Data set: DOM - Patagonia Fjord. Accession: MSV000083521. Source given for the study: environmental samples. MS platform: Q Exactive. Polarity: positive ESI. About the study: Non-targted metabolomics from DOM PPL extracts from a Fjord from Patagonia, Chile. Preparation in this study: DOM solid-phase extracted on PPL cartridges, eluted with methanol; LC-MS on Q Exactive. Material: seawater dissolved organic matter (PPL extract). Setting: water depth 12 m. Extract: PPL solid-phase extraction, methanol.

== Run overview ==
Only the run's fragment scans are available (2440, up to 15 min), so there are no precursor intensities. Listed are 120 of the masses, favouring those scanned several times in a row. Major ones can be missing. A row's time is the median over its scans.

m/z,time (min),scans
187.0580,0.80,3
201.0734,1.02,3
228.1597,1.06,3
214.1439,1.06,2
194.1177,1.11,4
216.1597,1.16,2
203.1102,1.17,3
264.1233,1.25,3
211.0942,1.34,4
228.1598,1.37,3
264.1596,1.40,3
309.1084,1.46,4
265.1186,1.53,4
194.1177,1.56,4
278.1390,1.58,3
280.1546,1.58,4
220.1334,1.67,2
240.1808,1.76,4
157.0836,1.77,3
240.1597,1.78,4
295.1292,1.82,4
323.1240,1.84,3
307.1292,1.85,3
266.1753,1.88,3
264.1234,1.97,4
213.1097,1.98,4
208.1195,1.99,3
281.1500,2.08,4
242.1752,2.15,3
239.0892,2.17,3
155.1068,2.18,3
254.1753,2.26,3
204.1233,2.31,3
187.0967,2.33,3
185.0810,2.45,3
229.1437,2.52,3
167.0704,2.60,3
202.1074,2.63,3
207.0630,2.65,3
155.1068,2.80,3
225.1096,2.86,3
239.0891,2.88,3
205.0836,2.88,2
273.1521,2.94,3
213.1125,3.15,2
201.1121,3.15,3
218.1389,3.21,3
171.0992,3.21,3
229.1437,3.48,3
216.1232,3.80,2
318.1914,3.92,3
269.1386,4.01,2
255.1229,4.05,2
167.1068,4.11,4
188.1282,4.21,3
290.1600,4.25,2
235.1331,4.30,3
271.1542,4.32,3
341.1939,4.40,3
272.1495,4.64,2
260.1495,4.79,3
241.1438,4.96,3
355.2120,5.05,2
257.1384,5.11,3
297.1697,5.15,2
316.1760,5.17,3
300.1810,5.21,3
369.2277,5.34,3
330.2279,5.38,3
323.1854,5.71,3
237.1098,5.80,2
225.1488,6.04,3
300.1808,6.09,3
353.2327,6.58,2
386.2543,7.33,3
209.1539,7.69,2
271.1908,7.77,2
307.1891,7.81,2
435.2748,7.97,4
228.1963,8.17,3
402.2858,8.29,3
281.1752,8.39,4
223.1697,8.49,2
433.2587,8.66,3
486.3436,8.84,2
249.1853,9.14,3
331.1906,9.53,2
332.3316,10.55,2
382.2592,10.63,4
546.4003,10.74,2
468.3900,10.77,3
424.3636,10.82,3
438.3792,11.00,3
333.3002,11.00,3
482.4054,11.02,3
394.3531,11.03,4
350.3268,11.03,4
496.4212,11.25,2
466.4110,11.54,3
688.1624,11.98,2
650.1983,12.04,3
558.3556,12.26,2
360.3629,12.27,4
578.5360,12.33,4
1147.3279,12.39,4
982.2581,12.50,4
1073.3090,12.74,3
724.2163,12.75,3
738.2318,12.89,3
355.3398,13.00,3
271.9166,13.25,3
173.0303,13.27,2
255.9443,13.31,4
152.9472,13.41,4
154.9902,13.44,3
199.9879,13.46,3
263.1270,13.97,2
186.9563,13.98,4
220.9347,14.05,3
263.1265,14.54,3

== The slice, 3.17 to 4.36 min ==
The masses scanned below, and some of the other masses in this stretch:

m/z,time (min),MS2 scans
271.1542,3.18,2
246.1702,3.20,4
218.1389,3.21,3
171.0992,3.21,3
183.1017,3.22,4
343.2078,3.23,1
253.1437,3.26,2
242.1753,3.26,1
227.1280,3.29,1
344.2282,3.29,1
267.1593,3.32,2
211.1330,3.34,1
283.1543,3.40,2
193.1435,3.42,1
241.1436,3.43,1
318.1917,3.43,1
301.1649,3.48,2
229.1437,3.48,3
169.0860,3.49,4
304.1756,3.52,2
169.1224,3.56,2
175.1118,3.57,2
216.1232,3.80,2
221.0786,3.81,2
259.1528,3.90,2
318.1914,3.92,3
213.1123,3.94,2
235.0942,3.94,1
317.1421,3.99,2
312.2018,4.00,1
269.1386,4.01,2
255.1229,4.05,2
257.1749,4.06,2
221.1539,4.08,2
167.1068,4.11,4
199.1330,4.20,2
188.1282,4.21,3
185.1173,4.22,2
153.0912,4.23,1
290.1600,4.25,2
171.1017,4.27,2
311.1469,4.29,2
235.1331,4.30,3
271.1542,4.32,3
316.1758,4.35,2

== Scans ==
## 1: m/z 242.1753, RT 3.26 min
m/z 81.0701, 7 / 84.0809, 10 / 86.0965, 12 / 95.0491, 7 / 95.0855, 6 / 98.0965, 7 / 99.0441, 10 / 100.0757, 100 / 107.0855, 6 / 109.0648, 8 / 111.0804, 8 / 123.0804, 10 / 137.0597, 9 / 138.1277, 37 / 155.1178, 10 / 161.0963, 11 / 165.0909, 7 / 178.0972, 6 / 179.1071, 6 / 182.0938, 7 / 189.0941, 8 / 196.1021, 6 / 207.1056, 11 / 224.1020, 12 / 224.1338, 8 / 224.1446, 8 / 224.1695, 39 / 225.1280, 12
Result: Fragments with one fitting formula: 138.1277 C9H16N+, 111.0804 C7H11O+, 109.0648 C7H9O+, 107.0855 C8H11+, 100.0757 C5H10NO+, 99.0441 C5H7O2+, 98.0965 C6H12N+, 95.0855 C7H11+, 95.0491 C6H7O+, 86.0965 C5H12N+, 84.0809 C5H10N+, 81.0701 C6H9+.

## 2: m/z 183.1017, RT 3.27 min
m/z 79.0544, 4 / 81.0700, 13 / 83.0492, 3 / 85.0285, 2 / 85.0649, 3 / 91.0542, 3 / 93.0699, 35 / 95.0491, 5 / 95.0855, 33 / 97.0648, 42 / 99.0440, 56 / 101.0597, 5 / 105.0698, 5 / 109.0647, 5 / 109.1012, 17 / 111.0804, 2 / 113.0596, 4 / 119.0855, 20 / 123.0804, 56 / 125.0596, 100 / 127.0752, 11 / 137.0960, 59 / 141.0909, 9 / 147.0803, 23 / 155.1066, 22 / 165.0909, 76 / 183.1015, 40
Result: Composition C10H15O3+; not identified further. Estimated probability 1.00.
Peaks:
m/z 79.0544 C6H7+
m/z 81.0700 C6H9+
m/z 93.0699 C7H9+ (loss of C3H6O3)
m/z 95.0491 C6H7O+ (loss of C4H8O2)
m/z 95.0855 C7H11+ (loss of C3H4O3)
m/z 97.0648 C6H9O+ (loss of C4H6O2)
m/z 99.0440 C5H7O2+ (loss of C5H8O)
m/z 101.0597 C5H9O2+ (loss of C5H6O)
m/z 105.0698 C8H9+ (loss of C2H6O3)
m/z 109.0647 C7H9O+ (loss of C3H6O2)
m/z 109.1012 C8H13+ (loss of C2H2O3)
m/z 113.0596 C6H9O2+ (loss of C4H6O)
m/z 119.0855 C9H11+ (loss of CH2O2 + H2O)
m/z 125.0596 C7H9O2+ (loss of C3H6O)
m/z 127.0752 C7H11O2+ (loss of C3H4O)
m/z 137.0960 C9H13O+ (loss of CH2O2)
m/z 141.0909 C8H13O2+ (loss of C2H2O)
m/z 147.0803 C10H11O+ (loss of 2 H2O)
m/z 155.1066 C9H15O2+ (loss of CO)
m/z 165.0909 C10H13O2+ (loss of H2O)
m/z 183.1015 precursor

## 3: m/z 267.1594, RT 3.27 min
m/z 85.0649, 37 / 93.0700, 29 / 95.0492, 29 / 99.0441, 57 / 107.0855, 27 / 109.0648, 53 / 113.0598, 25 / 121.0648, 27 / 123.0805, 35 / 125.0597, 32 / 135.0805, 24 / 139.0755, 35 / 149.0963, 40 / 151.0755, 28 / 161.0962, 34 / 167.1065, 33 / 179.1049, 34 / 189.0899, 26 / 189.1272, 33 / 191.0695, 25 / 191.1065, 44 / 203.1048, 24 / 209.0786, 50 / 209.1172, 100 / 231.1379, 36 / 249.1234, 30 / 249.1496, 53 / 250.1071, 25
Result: Composition C15H23O4+; not identified further. Estimated probability 1.00.
Peaks:
m/z 85.0649 C5H9O+
m/z 93.0700 C7H9+
m/z 95.0492 C6H7O+
m/z 99.0441 C5H7O2+
m/z 107.0855 C8H11+
m/z 109.0648 C7H9O+
m/z 113.0598 C6H9O2+
m/z 121.0648 C8H9O+
m/z 125.0597 C7H9O2+
m/z 139.0755 C8H11O2+
m/z 151.0755 C9H11O2+
m/z 161.0962 C11H13O+
m/z 167.1065 C10H15O2+
m/z 189.1272 C13H17O+ (loss of C2H6O3)
m/z 191.1065 C12H15O2+ (loss of C3H8O2)
m/z 209.1172 C12H17O3+ (loss of C3H6O)
m/z 231.1379 C15H19O2+ (loss of 2 H2O)
m/z 249.1496 C15H21O3+ (loss of H2O)
Candidates, with the chance of each:
Dihydroartemisinin, CC1CCC2C(C)C(O)OC3OC4(C)CCC1C32OO4 as [M+H-H2O]+: 0.16
CC1=COC2OC3(C)CCC4C(C)CCC1C24OO3 as [M+H]+: 0.11
C#CC=CCC1OC(C2CC(O)C(CC)O2)CC1O as [M+H]+: 0.04
C#CC=CCC1OC2CC1OC(CC)C(O)CC2O as [M+H]+: 0.04
not listed: 0.65

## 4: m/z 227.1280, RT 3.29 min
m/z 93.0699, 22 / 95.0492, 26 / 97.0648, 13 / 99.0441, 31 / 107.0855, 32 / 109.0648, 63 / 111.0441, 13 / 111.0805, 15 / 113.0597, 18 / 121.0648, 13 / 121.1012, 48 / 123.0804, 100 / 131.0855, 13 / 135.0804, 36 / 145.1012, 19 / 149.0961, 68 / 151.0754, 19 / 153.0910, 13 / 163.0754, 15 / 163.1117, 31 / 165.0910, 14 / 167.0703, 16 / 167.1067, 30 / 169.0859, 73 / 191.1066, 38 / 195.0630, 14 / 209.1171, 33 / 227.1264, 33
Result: Composition C12H19O4+; not identified further. Estimated probability 1.00.
Peaks:
m/z 93.0699 C7H9+
m/z 95.0492 C6H7O+
m/z 97.0648 C6H9O+
m/z 99.0441 C5H7O2+
m/z 107.0855 C8H11+
m/z 109.0648 C7H9O+
m/z 111.0441 C6H7O2+
m/z 111.0805 C7H11O+
m/z 113.0597 C6H9O2+
m/z 121.0648 C8H9O+
m/z 131.0855 C10H11+
m/z 151.0754 C9H11O2+ (loss of C3H8O2)
m/z 153.0910 C9H13O2+ (loss of C3H6O2)
m/z 163.0754 C10H11O2+
m/z 163.1117 C11H15O+ (loss of CH2O2 + H2O)
m/z 165.0910 C10H13O2+ (loss of C2H6O2)
m/z 167.0703 C9H11O3+ (loss of C3H8O)
m/z 167.1067 C10H15O2+ (loss of C2H4O2)
m/z 169.0859 C9H13O3+ (loss of C3H6O)
m/z 191.1066 C12H15O2+ (loss of 2 H2O)
m/z 209.1171 C12H17O3+ (loss of H2O)
m/z 227.1264 precursor

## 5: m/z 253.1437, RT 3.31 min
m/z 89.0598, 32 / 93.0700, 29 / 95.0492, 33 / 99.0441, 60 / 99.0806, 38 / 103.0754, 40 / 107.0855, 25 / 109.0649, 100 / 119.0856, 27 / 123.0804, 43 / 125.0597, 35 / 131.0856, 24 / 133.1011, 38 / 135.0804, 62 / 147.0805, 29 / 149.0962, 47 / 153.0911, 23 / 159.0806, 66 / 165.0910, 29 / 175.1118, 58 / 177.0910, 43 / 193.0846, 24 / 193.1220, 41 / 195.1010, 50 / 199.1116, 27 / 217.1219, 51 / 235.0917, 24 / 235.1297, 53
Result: Composition C14H21O4+; not identified further. Estimated probability 1.00.
Peaks:
m/z 93.0700 C7H9+
m/z 95.0492 C6H7O+
m/z 99.0441 C5H7O2+
m/z 99.0806 C6H11O+
m/z 103.0754 C5H11O2+
m/z 107.0855 C8H11+
m/z 109.0649 C7H9O+
m/z 119.0856 C9H11+
m/z 125.0597 C7H9O2+
m/z 131.0856 C10H11+
m/z 147.0805 C10H11O+
m/z 153.0911 C9H13O2+
m/z 159.0806 C11H11O+
m/z 165.0910 C10H13O2+ (loss of C4H8O2)
m/z 175.1118 C12H15O+ (loss of C2H6O3)
m/z 177.0910 C11H13O2+ (loss of C3H8O2)
m/z 193.1220 C12H17O2+ (loss of C2H4O2)
m/z 195.1010 C11H15O3+ (loss of C3H6O)
m/z 199.1116 C14H15O+ (loss of 3 H2O)
m/z 217.1219 C14H17O2+ (loss of 2 H2O)

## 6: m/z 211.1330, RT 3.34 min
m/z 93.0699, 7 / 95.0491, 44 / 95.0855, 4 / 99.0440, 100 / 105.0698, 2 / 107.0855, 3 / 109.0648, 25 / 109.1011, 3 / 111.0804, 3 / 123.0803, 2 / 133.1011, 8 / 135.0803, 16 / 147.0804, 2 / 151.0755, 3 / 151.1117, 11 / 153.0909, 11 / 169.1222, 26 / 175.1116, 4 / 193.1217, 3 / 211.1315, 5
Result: Composition C12H19O3+; not identified further. Estimated probability 1.00.
Peaks:
m/z 93.0699 C7H9+
m/z 95.0491 C6H7O+
m/z 99.0440 C5H7O2+
m/z 109.0648 C7H9O+
m/z 151.1117 C10H15O+ (loss of C2H4O2)
m/z 153.0909 C9H13O2+ (loss of C3H6O)
m/z 169.1222 C10H17O2+ (loss of C2H2O)
m/z 175.1116 C12H15O+ (loss of 2 H2O)
m/z 211.1315 precursor

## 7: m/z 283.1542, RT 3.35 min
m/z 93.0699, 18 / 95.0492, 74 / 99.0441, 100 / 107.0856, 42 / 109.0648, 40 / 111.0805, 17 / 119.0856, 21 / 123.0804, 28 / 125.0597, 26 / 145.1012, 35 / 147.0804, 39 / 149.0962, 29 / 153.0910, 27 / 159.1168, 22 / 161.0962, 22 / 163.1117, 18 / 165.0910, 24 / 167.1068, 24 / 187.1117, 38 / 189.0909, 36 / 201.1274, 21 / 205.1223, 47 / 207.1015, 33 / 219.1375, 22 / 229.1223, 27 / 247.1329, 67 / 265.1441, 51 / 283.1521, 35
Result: Composition C15H23O5+; not identified further. Estimated probability 1.00.
Peaks:
m/z 93.0699 C7H9+
m/z 95.0492 C6H7O+
m/z 99.0441 C5H7O2+
m/z 107.0856 C8H11+
m/z 109.0648 C7H9O+
m/z 111.0805 C7H11O+
m/z 119.0856 C9H11+
m/z 125.0597 C7H9O2+
m/z 147.0804 C10H11O+
m/z 153.0910 C9H13O2+
m/z 159.1168 C12H15+
m/z 161.0962 C11H13O+
m/z 163.1117 C11H15O+
m/z 165.0910 C10H13O2+
m/z 167.1068 C10H15O2+
m/z 187.1117 C13H15O+
m/z 189.0909 C12H13O2+
m/z 201.1274 C14H17O+
m/z 205.1223 C13H17O2+ (loss of C2H6O3)
m/z 207.1015 C12H15O3+ (loss of C3H8O2)
m/z 219.1375 C14H19O2+ (loss of CH2O2 + H2O)
m/z 229.1223 C15H17O2+ (loss of 3 H2O)
m/z 247.1329 C15H19O3+ (loss of 2 H2O)
m/z 265.1441 C15H21O4+ (loss of H2O)
m/z 283.1521 precursor

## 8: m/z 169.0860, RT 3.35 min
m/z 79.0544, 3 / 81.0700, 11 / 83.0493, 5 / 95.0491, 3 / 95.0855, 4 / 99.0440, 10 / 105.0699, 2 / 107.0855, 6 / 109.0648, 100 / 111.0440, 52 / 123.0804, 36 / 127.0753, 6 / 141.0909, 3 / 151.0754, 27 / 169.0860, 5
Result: Level 3: related to the [M+H-H2O]+ ion of 3-hydroxy-4,6-nonadienoic acid, CCC=CC=CC(O)CC(=O)O, with +O (+15.9949 Da). Ion formula C9H13O3+. The link is tentative.
Peaks:
m/z 79.0544 C6H7+ (loss of C3H6O3)
m/z 81.0700 C6H9+ (loss of C3H4O3)
m/z 83.0493 C5H7O+ (loss of C4H6O2)
m/z 95.0491 C6H7O+ (loss of C3H6O2)
m/z 99.0440 C5H7O2+ (loss of C4H6O)
m/z 105.0699 C8H9+ (loss of CH2O2 + H2O)
m/z 107.0855 C8H11+ (loss of CH2O3)
m/z 109.0648 C7H9O+ (loss of C2H4O2)
m/z 111.0440 C6H7O2+ (loss of C3H6O)
m/z 127.0753 C7H11O2+ (loss of C2H2O)
m/z 151.0754 C9H11O2+ (loss of H2O)
m/z 169.0860 precursor

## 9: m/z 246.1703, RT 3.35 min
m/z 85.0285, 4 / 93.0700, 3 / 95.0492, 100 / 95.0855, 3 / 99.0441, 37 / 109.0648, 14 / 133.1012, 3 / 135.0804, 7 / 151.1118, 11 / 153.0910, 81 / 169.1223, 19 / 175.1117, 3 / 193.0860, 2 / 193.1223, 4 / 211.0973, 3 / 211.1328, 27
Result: Composition C12H24NO4+; not identified further. Estimated probability 1.00.
Peaks:
m/z 85.0285 C4H5O2+
m/z 95.0492 C6H7O+
m/z 99.0441 C5H7O2+
m/z 109.0648 C7H9O+
m/z 151.1118 C10H15O+
m/z 153.0910 C9H13O2+
m/z 169.1223 C10H17O2+ (loss of C2H7NO2)
m/z 193.1223 C12H17O2+ (loss of 2 H2O + NH3)
m/z 211.1328 C12H19O3+ (loss of H2O + NH3)

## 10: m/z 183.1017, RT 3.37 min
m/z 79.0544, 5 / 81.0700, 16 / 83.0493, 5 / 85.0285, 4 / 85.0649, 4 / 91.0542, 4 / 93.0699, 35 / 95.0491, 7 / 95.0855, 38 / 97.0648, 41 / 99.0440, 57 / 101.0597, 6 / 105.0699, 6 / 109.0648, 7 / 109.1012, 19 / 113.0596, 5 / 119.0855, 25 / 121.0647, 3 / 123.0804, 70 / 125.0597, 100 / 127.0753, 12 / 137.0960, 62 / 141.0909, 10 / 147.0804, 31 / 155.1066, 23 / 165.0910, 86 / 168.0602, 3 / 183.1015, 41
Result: Composition C10H15O3+; not identified further. Estimated probability 1.00.
Peaks:
m/z 79.0544 C6H7+
m/z 81.0700 C6H9+
m/z 83.0493 C5H7O+
m/z 85.0285 C4H5O2+ (loss of C6H10O)
m/z 93.0699 C7H9+ (loss of C3H6O3)
m/z 95.0491 C6H7O+ (loss of C4H8O2)
m/z 95.0855 C7H11+ (loss of C3H4O3)
m/z 97.0648 C6H9O+ (loss of C4H6O2)
m/z 99.0440 C5H7O2+ (loss of C5H8O)
m/z 101.0597 C5H9O2+ (loss of C5H6O)
m/z 105.0699 C8H9+ (loss of C2H6O3)
m/z 109.0648 C7H9O+ (loss of C3H6O2)
m/z 109.1012 C8H13+ (loss of C2H2O3)
m/z 113.0596 C6H9O2+ (loss of C4H6O)
m/z 119.0855 C9H11+ (loss of CH2O2 + H2O)
m/z 125.0597 C7H9O2+ (loss of C3H6O)
m/z 127.0753 C7H11O2+ (loss of C3H4O)
m/z 137.0960 C9H13O+ (loss of CH2O2)
m/z 141.0909 C8H13O2+ (loss of C2H2O)
m/z 147.0804 C10H11O+ (loss of 2 H2O)
m/z 155.1066 C9H15O2+ (loss of CO)
m/z 165.0910 C10H13O2+ (loss of H2O)
m/z 183.1015 precursor

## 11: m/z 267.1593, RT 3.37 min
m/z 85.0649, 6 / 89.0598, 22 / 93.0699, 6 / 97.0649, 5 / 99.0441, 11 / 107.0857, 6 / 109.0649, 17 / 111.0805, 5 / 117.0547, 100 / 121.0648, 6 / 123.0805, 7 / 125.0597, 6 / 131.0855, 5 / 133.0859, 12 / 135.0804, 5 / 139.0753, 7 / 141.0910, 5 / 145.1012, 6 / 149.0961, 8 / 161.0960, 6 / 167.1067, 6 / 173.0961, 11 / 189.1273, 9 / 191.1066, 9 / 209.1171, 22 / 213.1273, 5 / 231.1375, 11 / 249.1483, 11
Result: Composition C15H23O4+; not identified further. Estimated probability 1.00.
Peaks:
m/z 85.0649 C5H9O+
m/z 93.0699 C7H9+
m/z 97.0649 C6H9O+
m/z 99.0441 C5H7O2+
m/z 107.0857 C8H11+
m/z 109.0649 C7H9O+
m/z 111.0805 C7H11O+
m/z 117.0547 C5H9O3+
m/z 121.0648 C8H9O+
m/z 125.0597 C7H9O2+
m/z 131.0855 C10H11+
m/z 139.0753 C8H11O2+
m/z 141.0910 C8H13O2+
m/z 161.0960 C11H13O+
m/z 167.1067 C10H15O2+
m/z 173.0961 C12H13O+
m/z 189.1273 C13H17O+ (loss of C2H6O3)
m/z 191.1066 C12H15O2+ (loss of C3H8O2)
m/z 209.1171 C12H17O3+ (loss of C3H6O)
m/z 213.1273 C15H17O+ (loss of 3 H2O)
m/z 231.1375 C15H19O2+ (loss of 2 H2O)
m/z 249.1483 C15H21O3+ (loss of H2O)

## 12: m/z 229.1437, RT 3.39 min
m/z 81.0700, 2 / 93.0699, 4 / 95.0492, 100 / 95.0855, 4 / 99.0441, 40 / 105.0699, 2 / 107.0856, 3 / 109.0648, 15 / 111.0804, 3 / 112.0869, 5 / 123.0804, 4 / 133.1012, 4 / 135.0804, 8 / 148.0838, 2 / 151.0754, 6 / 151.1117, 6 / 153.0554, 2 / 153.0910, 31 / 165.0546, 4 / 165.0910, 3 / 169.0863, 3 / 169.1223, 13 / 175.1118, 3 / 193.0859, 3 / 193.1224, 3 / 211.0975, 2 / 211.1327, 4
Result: Likely formula C12H20O4 ([M+H]+, ion C12H21O4+). Estimated probability 0.95.
Peaks:
m/z 95.0492 C6H7O+
m/z 95.0855 C7H11+
m/z 99.0441 C5H7O2+
m/z 109.0648 C7H9O+
m/z 151.0754 C9H11O2+
m/z 151.1117 C10H15O+ (loss of C2H6O3)
m/z 153.0910 C9H13O2+ (loss of C3H8O2)
m/z 169.1223 C10H17O2+ (loss of C2H4O2)

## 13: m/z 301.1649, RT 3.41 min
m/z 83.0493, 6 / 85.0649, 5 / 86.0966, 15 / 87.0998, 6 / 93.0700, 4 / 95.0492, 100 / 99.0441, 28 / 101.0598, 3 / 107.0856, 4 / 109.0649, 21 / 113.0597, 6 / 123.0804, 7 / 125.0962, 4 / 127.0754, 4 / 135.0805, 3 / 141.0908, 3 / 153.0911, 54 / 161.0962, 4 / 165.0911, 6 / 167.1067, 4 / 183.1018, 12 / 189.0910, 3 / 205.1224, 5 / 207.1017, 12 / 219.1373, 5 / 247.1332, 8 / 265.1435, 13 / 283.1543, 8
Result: Precursor ion composition C15H25O6+; no structure assigned.
Peaks:
m/z 83.0493 C5H7O+
m/z 85.0649 C5H9O+
m/z 95.0492 C6H7O+
m/z 99.0441 C5H7O2+
m/z 107.0856 C8H11+
m/z 109.0649 C7H9O+
m/z 113.0597 C6H9O2+
m/z 127.0754 C7H11O2+
m/z 153.0911 C9H13O2+
m/z 161.0962 C11H13O+
m/z 165.0911 C10H13O2+
m/z 183.1018 C10H15O3+
m/z 205.1224 C13H17O2+
m/z 207.1017 C12H15O3+
m/z 219.1373 C14H19O2+
m/z 247.1332 C15H19O3+ (loss of 3 H2O)
m/z 265.1435 C15H21O4+ (loss of 2 H2O)
m/z 283.1543 C15H23O5+ (loss of H2O)

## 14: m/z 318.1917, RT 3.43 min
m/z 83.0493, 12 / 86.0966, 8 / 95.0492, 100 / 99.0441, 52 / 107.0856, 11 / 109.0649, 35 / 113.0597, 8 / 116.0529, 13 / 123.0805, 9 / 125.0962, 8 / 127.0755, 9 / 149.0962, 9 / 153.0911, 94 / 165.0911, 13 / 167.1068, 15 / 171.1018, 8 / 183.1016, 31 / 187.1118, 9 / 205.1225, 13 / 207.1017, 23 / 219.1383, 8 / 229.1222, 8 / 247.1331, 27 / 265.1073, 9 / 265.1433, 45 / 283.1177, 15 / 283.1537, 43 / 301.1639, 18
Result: Composition C15H28NO6+; not identified further. Estimated probability 1.00.
Peaks:
m/z 83.0493 C5H7O+
m/z 95.0492 C6H7O+
m/z 99.0441 C5H7O2+
m/z 107.0856 C8H11+
m/z 109.0649 C7H9O+
m/z 113.0597 C6H9O2+
m/z 125.0962 C8H13O+
m/z 127.0755 C7H11O2+
m/z 153.0911 C9H13O2+
m/z 165.0911 C10H13O2+
m/z 167.1068 C10H15O2+
m/z 171.1018 C9H15O3+
m/z 183.1016 C10H15O3+
m/z 187.1118 C13H15O+
m/z 205.1225 C13H17O2+
m/z 207.1017 C12H15O3+
m/z 219.1383 C14H19O2+
m/z 229.1222 C15H17O2+
m/z 247.1331 C15H19O3+
m/z 265.1433 C15H21O4+ (loss of 2 H2O + NH3)
m/z 283.1537 C15H23O5+ (loss of H2O + NH3)
m/z 301.1639 C15H25O6+ (loss of NH3)

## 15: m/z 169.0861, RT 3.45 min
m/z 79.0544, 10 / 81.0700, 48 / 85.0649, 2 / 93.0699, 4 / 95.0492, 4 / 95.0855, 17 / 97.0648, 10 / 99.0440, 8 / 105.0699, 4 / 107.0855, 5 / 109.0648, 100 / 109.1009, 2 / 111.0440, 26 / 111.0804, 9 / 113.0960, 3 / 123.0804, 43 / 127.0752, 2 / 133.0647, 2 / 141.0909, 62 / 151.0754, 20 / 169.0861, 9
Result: Composition C9H13O3+; not identified further. Estimated probability 1.00.
Peaks:
m/z 79.0544 C6H7+ (loss of C3H6O3)
m/z 81.0700 C6H9+ (loss of C3H4O3)
m/z 95.0855 C7H11+ (loss of C2H2O3)
m/z 97.0648 C6H9O+ (loss of C3H4O2)
m/z 99.0440 C5H7O2+ (loss of C4H6O)
m/z 107.0855 C8H11+ (loss of CH2O3)
m/z 109.0648 C7H9O+ (loss of C2H4O2)
m/z 111.0440 C6H7O2+ (loss of C3H6O)
m/z 111.0804 C7H11O+ (loss of C2H2O2)
m/z 141.0909 C8H13O2+ (loss of CO)
m/z 151.0754 C9H11O2+ (loss of H2O)
m/z 169.0861 precursor

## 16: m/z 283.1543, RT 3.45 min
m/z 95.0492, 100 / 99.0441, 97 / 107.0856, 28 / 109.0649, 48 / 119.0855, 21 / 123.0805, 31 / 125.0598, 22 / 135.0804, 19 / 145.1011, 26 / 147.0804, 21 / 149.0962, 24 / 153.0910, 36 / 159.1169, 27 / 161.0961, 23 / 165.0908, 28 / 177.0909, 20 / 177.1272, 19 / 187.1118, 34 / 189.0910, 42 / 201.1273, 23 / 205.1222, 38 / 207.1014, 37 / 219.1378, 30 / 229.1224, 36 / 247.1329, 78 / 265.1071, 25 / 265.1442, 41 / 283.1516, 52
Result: Composition C15H23O5+; not identified further. Estimated probability 1.00.
Peaks:
m/z 95.0492 C6H7O+
m/z 99.0441 C5H7O2+
m/z 107.0856 C8H11+
m/z 109.0649 C7H9O+
m/z 119.0855 C9H11+
m/z 125.0598 C7H9O2+
m/z 147.0804 C10H11O+
m/z 153.0910 C9H13O2+
m/z 159.1169 C12H15+
m/z 161.0961 C11H13O+
m/z 165.0908 C10H13O2+
m/z 177.0909 C11H13O2+
m/z 177.1272 C12H17O+
m/z 187.1118 C13H15O+
m/z 189.0910 C12H13O2+
m/z 201.1273 C14H17O+
m/z 205.1222 C13H17O2+ (loss of C2H6O3)
m/z 207.1014 C12H15O3+ (loss of C3H8O2)
m/z 219.1378 C14H19O2+ (loss of CH2O2 + H2O)
m/z 229.1224 C15H17O2+ (loss of 3 H2O)
m/z 247.1329 C15H19O3+ (loss of 2 H2O)
m/z 265.1442 C15H21O4+ (loss of H2O)
m/z 283.1516 precursor

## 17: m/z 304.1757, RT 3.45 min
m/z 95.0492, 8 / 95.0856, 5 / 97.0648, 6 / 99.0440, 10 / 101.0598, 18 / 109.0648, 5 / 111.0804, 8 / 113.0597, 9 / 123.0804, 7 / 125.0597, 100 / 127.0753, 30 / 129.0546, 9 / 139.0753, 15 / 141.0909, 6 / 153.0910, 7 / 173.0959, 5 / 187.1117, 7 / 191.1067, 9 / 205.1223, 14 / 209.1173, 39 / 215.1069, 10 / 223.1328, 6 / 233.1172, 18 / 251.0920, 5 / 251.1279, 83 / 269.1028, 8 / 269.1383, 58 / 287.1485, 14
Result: Likely formula C14H22O6 ([M+NH4]+, ion C14H26NO6+). Estimated probability 0.99.
Peaks:
m/z 95.0492 C6H7O+
m/z 95.0856 C7H11+
m/z 97.0648 C6H9O+
m/z 99.0440 C5H7O2+
m/z 101.0598 C5H9O2+
m/z 109.0648 C7H9O+
m/z 111.0804 C7H11O+
m/z 113.0597 C6H9O2+
m/z 125.0597 C7H9O2+
m/z 127.0753 C7H11O2+
m/z 129.0546 C6H9O3+
m/z 139.0753 C8H11O2+
m/z 141.0909 C8H13O2+
m/z 153.0910 C9H13O2+
m/z 173.0959 C12H13O+
m/z 187.1117 C13H15O+
m/z 191.1067 C12H15O2+
m/z 205.1223 C13H17O2+
m/z 209.1173 C12H17O3+
m/z 215.1069 C14H15O2+
m/z 223.1328 C13H19O3+
m/z 233.1172 C14H17O3+
m/z 251.1279 C14H19O4+ (loss of 2 H2O + NH3)
m/z 269.1383 C14H21O5+ (loss of H2O + NH3)
m/z 287.1485 C14H23O6+ (loss of NH3)

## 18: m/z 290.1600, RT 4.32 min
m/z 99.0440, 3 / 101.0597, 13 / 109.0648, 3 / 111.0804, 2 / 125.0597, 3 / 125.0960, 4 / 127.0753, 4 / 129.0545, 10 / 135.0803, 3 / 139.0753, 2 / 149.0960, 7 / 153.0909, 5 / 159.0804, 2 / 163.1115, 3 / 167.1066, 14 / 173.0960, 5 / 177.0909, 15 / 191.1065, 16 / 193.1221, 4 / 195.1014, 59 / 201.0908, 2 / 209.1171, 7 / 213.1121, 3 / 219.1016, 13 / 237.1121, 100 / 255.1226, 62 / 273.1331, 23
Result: Likely formula C13H20O6 ([M+NH4]+, ion C13H24NO6+). Estimated probability 0.99.
Peaks:
m/z 101.0597 C5H9O2+
m/z 125.0960 C8H13O+
m/z 127.0753 C7H11O2+
m/z 129.0545 C6H9O3+
m/z 153.0909 C9H13O2+
m/z 167.1066 C10H15O2+
m/z 173.0960 C12H13O+
m/z 177.0909 C11H13O2+
m/z 191.1065 C12H15O2+
m/z 195.1014 C11H15O3+
m/z 209.1171 C12H17O3+
m/z 219.1016 C13H15O3+
m/z 237.1121 C13H17O4+ (loss of 2 H2O + NH3)
m/z 255.1226 C13H19O5+ (loss of H2O + NH3)
m/z 273.1331 C13H21O6+ (loss of NH3)

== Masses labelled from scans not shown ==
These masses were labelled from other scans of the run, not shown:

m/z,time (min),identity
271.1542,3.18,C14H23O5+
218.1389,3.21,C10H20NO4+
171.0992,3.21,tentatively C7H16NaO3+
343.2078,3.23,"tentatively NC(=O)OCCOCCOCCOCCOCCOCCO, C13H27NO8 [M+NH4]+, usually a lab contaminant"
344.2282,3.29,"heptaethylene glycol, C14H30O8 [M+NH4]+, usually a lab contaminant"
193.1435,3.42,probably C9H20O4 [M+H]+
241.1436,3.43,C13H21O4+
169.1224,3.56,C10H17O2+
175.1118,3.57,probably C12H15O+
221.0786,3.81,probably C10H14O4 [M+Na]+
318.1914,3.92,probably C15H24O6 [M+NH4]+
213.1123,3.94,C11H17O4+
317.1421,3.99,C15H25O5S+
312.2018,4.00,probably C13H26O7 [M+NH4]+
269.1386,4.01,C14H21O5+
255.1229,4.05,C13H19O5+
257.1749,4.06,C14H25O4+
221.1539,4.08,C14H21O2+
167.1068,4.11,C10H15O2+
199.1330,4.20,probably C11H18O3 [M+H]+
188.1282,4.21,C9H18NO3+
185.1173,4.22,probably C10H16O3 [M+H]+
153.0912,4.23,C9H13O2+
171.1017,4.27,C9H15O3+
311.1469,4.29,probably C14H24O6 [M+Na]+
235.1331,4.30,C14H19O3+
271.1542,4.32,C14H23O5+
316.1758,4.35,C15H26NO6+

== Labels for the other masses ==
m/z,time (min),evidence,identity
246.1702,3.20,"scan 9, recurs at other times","C12H24NO4+ (perhaps background, or a peak's tail)"
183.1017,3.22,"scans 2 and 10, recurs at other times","C10H15O3+ (perhaps background, or a peak's tail)"
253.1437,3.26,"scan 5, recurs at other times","C14H21O4+ (perhaps background, or a peak's tail)"
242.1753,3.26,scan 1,not assigned
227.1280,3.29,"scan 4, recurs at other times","C12H19O4+ (perhaps background, or a peak's tail)"
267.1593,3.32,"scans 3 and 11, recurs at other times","C15H23O4+ (perhaps background, or a peak's tail)"
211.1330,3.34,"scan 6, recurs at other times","C12H19O3+ (perhaps background, or a peak's tail)"
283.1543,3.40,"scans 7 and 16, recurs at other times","C15H23O5+ (perhaps background, or a peak's tail)"
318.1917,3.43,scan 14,C15H28NO6+
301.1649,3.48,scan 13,C15H25O6+
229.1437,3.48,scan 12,probably C12H20O4 [M+H]+
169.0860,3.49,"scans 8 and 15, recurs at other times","C9H13O3+ (perhaps background, or a peak's tail)"
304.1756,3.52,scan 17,probably C14H22O6 [M+NH4]+
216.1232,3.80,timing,probably [M+NH4]+ of the molecule that gives 221.0786 (C10H14O4)
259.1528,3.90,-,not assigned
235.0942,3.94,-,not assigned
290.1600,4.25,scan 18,probably C13H20O6 [M+NH4]+

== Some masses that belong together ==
- At 3.81 min, 2 masses probably come from one molecule, C10H14O4: 221.0786 [M+Na]+ and 216.1232 [M+NH4]+.